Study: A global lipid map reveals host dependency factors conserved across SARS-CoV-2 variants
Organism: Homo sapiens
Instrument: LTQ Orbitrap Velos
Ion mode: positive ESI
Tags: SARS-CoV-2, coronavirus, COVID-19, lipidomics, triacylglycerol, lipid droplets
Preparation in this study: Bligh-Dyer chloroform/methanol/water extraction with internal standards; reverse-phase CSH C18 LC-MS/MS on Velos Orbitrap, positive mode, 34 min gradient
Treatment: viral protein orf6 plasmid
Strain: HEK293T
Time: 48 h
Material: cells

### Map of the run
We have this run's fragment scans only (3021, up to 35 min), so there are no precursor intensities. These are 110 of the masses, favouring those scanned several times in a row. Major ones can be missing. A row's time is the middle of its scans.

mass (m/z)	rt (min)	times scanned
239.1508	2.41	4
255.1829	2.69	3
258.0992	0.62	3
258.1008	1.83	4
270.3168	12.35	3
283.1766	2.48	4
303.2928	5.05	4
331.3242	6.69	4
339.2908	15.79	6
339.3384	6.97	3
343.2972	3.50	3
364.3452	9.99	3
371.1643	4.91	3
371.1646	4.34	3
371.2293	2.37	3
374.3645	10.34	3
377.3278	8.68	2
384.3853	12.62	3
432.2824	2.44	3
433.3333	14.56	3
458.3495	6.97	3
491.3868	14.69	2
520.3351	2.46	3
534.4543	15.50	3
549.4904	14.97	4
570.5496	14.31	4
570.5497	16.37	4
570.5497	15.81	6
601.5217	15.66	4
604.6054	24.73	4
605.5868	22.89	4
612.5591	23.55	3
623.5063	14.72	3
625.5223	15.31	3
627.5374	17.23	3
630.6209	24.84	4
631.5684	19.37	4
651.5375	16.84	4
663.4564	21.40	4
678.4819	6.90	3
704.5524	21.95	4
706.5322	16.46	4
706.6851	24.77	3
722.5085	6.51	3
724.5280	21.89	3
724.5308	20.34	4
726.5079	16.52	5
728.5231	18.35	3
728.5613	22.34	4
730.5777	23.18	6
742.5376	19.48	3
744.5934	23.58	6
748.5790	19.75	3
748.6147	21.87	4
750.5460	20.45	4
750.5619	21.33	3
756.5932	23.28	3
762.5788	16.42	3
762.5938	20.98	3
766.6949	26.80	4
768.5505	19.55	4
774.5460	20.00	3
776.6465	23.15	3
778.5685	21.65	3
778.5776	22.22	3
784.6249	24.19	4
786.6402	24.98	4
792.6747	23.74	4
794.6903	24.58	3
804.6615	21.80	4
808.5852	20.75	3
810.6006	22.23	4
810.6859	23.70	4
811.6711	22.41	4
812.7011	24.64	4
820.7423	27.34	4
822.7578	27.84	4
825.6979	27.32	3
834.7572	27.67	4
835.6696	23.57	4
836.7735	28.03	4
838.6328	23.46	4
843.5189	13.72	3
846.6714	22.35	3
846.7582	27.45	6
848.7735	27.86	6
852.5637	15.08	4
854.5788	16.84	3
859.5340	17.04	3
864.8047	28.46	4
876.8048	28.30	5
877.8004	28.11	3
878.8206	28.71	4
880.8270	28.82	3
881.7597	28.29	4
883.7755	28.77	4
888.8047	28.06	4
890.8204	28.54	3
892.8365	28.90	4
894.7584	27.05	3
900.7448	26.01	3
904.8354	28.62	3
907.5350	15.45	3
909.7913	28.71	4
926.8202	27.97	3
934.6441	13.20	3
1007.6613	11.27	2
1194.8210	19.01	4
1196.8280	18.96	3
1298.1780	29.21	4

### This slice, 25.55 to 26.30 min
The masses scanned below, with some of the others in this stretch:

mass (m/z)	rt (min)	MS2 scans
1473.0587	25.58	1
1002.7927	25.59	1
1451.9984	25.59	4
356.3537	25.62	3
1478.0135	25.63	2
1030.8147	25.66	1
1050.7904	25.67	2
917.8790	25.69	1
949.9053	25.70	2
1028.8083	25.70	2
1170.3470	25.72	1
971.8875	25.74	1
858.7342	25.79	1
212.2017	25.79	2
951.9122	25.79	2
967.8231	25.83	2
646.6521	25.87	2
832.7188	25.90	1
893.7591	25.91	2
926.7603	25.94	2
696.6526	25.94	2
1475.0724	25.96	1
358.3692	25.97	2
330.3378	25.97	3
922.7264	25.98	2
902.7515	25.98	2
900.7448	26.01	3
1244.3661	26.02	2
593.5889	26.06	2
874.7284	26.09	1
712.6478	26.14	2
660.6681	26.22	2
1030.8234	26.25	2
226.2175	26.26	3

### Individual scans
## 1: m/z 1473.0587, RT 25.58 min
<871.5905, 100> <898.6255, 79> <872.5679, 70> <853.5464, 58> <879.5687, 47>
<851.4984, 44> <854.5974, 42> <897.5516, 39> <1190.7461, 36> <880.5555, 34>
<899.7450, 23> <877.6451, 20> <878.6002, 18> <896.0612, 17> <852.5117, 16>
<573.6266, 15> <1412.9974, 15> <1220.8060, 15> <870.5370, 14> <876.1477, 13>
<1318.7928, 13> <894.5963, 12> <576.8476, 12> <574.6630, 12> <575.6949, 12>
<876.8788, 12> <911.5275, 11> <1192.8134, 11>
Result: Best ion formula, uncertain: C81H152NO17P2+. Much of the strong signal is not assigned to this ion.

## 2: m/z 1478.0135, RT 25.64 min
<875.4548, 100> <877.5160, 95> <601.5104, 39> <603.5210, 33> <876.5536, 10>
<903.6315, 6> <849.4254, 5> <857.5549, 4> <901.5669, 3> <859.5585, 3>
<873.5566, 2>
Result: Best ion formula, uncertain: C81H148NaO17P2+. A better scan would help confirm this. Much of the strong signal is not assigned to this ion.

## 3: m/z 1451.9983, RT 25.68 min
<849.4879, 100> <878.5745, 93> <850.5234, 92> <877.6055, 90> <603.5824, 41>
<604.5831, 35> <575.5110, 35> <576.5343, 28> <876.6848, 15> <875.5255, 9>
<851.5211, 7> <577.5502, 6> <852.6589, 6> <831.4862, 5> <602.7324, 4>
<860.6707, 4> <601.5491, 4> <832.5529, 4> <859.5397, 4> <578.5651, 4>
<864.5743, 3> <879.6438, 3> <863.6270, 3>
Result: Best ion formula, uncertain: C79H146NaO17P2+. A better scan would help confirm this. Much of the strong signal is not assigned to this ion.

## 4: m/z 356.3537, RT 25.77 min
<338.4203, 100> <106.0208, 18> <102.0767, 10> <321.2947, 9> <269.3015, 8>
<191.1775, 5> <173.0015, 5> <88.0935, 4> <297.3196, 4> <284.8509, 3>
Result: Best ion formula, uncertain: C22H46NO2+. Much of the strong signal is not assigned to this ion.

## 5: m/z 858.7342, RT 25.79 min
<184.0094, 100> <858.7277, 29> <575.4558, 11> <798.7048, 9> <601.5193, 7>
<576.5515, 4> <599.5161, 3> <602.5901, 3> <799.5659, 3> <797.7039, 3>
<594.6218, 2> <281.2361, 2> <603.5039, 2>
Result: Best ion formula, uncertain: C50H101NO7P+. A better scan would help confirm this. Much of the strong signal is not assigned to this ion.

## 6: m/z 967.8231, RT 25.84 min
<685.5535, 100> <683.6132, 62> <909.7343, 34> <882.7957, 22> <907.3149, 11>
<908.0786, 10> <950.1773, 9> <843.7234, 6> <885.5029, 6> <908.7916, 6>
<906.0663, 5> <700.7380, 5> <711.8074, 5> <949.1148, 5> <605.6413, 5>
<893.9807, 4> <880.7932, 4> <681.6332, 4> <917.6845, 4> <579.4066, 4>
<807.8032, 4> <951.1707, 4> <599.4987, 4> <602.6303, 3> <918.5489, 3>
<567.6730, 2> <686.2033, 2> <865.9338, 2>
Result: Best ion formula, uncertain: C57H112N2O7P+. A better scan would help confirm this.

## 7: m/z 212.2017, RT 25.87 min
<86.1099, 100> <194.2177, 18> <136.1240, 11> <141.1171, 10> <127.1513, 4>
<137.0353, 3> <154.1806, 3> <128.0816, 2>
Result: Best ion formula, uncertain: C13H26NO+.

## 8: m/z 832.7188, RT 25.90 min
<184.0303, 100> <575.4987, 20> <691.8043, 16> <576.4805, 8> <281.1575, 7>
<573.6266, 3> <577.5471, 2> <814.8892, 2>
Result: Best ion formula, uncertain: C48H99NO7P+. A better scan would help confirm this.

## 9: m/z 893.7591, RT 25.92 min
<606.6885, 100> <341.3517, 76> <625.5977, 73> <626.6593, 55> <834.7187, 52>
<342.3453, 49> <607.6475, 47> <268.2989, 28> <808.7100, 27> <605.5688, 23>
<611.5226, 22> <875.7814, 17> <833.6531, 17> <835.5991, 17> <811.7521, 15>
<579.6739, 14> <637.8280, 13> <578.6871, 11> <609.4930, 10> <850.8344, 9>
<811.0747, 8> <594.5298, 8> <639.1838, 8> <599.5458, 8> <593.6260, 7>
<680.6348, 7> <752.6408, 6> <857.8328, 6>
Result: Best ion formula, uncertain: C53H101N2O8+. This ion alone may not settle the call.

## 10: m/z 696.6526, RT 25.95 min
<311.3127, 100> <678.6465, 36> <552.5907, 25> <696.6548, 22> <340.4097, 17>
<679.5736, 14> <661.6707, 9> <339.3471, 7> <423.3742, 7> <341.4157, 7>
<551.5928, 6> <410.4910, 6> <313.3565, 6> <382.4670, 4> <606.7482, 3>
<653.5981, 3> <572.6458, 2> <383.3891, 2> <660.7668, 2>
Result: Best ion formula, uncertain: C43H86NO5+. Much of the strong signal is not assigned to this ion.

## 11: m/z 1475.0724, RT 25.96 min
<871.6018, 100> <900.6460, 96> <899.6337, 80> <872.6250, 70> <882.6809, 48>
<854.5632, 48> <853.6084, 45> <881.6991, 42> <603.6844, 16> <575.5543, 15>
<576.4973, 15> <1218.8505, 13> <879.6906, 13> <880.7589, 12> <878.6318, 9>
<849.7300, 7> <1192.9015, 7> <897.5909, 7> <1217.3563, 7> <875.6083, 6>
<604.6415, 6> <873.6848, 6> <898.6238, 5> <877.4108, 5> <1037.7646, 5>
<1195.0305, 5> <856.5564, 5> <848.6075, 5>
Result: Best ion formula, uncertain: C81H154NO17P2+. A better scan would help confirm this. Much of the strong signal is not assigned to this ion.

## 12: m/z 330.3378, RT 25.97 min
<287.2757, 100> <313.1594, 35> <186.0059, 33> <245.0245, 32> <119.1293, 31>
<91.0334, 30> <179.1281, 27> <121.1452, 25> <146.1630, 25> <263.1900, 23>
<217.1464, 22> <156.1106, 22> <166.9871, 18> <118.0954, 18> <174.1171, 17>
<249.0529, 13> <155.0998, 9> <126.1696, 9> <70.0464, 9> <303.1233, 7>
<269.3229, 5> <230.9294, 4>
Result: Best ion formula, uncertain: C20H44NO2+. Much of the strong signal is not assigned to this ion.

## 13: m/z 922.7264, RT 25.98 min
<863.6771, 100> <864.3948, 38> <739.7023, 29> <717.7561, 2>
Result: Likely the lipid PC 44:1 (C52H102NO8P, [M+Na]+). This ion alone may not settle the call.

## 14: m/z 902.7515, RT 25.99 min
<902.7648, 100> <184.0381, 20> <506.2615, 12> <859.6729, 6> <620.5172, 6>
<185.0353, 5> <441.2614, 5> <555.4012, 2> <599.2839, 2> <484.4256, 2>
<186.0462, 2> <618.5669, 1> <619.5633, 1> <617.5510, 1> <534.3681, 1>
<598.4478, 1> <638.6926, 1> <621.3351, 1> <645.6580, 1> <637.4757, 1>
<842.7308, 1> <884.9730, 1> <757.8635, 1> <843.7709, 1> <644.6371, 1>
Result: Best ion formula, uncertain: C52H103NO8P+. The selected precursor is its M+2 isotope peak.

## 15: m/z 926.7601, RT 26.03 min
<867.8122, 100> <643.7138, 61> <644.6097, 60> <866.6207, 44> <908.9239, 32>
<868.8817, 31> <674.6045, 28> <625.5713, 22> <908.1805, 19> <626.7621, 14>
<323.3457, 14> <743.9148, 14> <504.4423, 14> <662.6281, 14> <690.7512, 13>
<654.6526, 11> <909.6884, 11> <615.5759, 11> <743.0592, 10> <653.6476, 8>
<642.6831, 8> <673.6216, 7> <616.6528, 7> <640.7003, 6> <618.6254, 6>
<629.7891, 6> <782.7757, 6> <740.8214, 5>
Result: Best ion formula, uncertain: C54H105NO8P+. This ion alone may not settle the call.

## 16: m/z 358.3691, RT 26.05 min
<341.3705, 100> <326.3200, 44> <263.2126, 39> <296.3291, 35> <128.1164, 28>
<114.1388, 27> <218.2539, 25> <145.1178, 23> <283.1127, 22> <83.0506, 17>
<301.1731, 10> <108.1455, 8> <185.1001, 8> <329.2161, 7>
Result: Best ion formula, uncertain: C22H48NO2+.

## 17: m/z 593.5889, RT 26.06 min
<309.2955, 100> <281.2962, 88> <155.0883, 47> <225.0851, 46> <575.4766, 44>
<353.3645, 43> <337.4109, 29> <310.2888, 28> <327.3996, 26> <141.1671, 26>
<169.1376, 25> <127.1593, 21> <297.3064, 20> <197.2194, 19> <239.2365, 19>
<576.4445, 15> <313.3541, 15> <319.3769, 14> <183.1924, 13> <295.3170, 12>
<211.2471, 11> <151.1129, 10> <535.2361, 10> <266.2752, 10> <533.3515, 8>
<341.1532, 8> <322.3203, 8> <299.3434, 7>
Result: Best ion formula, uncertain: C39H77O3+. This ion alone may not settle the call. Much of the strong signal is not assigned to this ion.

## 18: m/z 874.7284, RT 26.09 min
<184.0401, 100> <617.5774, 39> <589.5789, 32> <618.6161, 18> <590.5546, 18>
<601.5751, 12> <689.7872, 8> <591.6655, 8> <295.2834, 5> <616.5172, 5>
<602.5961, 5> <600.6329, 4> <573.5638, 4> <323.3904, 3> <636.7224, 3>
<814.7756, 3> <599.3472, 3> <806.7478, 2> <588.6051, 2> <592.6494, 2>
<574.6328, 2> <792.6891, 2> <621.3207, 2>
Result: Best ion formula, uncertain: C50H101NO8P+. A better scan would help confirm this.
Peaks: 184.0401 = C11H6NO2+; 590.5546 = C38H72NO3+; 617.5774 = C40H75NO3+•

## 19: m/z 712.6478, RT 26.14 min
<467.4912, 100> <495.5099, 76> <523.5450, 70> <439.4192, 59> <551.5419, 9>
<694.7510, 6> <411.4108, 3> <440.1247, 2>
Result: Best ion formula, uncertain: C43H86NO6+.

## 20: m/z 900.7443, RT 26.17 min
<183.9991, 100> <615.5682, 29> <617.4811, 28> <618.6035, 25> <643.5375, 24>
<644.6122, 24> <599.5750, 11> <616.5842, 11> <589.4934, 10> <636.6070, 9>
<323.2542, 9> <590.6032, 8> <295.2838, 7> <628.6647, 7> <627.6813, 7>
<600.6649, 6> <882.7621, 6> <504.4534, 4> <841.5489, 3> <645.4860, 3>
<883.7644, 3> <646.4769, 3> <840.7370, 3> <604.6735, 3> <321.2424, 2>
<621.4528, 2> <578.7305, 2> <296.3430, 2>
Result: Appears at about the same time as scan 13, and together they fit one molecule, C52H102NO8P, as [M+Na]+ there and [M+H]+ here. So this ion is probably C52H103NO8P+.

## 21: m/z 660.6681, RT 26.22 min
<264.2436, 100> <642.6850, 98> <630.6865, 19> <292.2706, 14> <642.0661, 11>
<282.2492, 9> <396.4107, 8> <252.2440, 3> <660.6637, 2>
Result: The ion is C44H86NO2+. A better scan would help confirm this. Much of the strong signal is not assigned to this ion.

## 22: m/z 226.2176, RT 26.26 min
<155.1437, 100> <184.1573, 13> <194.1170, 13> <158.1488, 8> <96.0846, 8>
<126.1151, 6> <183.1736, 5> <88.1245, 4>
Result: Best ion formula, uncertain: C14H28NO+.
Peaks: 155.1437 = C10H19O+ loss of C4H9N

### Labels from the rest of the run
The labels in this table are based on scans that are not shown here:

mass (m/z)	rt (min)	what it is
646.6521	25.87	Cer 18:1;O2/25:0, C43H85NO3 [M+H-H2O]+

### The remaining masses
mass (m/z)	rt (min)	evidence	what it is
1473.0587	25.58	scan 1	tentatively C81H152NO17P2+ (the spectrum may be mixed)
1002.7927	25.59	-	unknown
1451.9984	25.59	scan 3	tentatively C79H146NaO17P2+ (the spectrum may be mixed)
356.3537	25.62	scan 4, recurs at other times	tentatively C22H46NO2+ (the spectrum may be mixed) (perhaps background, or a peak's tail)
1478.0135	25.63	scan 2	tentatively C81H148NaO17P2+ (the spectrum may be mixed)
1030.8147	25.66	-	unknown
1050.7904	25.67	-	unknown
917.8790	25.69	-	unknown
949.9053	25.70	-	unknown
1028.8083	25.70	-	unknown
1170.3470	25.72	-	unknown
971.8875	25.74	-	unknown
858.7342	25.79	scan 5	tentatively C50H101NO7P+ (the spectrum may be mixed)
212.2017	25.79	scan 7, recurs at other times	tentatively C13H26NO+ (perhaps background, or a peak's tail)
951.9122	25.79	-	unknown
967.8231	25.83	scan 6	tentatively C57H112N2O7P+
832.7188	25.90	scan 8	tentatively C48H99NO7P+
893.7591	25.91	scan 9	tentatively C53H101N2O8+
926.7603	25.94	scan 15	tentatively C54H105NO8P+
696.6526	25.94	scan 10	tentatively C43H86NO5+ (the spectrum may be mixed)
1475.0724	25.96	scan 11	tentatively C81H154NO17P2+ (the spectrum may be mixed)
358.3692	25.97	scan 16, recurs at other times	tentatively C22H48NO2+ (perhaps background, or a peak's tail)
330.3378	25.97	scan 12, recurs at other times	tentatively C20H44NO2+ (the spectrum may be mixed) (perhaps background, or a peak's tail)
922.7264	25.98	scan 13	likely PC 44:1, C52H102NO8P [M+Na]+
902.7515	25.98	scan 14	perhaps an isotope peak of C52H103NO8P+
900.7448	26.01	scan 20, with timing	probably [M+H]+ of the molecule that gives 922.7264 (likely PC 44:1)
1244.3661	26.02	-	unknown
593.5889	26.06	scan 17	tentatively C39H77O3+ (the spectrum may be mixed)
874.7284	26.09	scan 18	tentatively C50H101NO8P+
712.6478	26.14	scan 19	tentatively C43H86NO6+
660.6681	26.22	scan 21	probably C44H86NO2+ (the spectrum may be mixed)
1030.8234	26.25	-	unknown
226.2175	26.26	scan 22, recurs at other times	tentatively C14H28NO+ (perhaps background, or a peak's tail)

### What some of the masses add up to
- At 25.98 min, 2 masses probably come from one molecule, likely PC 44:1 (C52H102NO8P): 922.7264 [M+Na]+ and 900.7448 [M+H]+.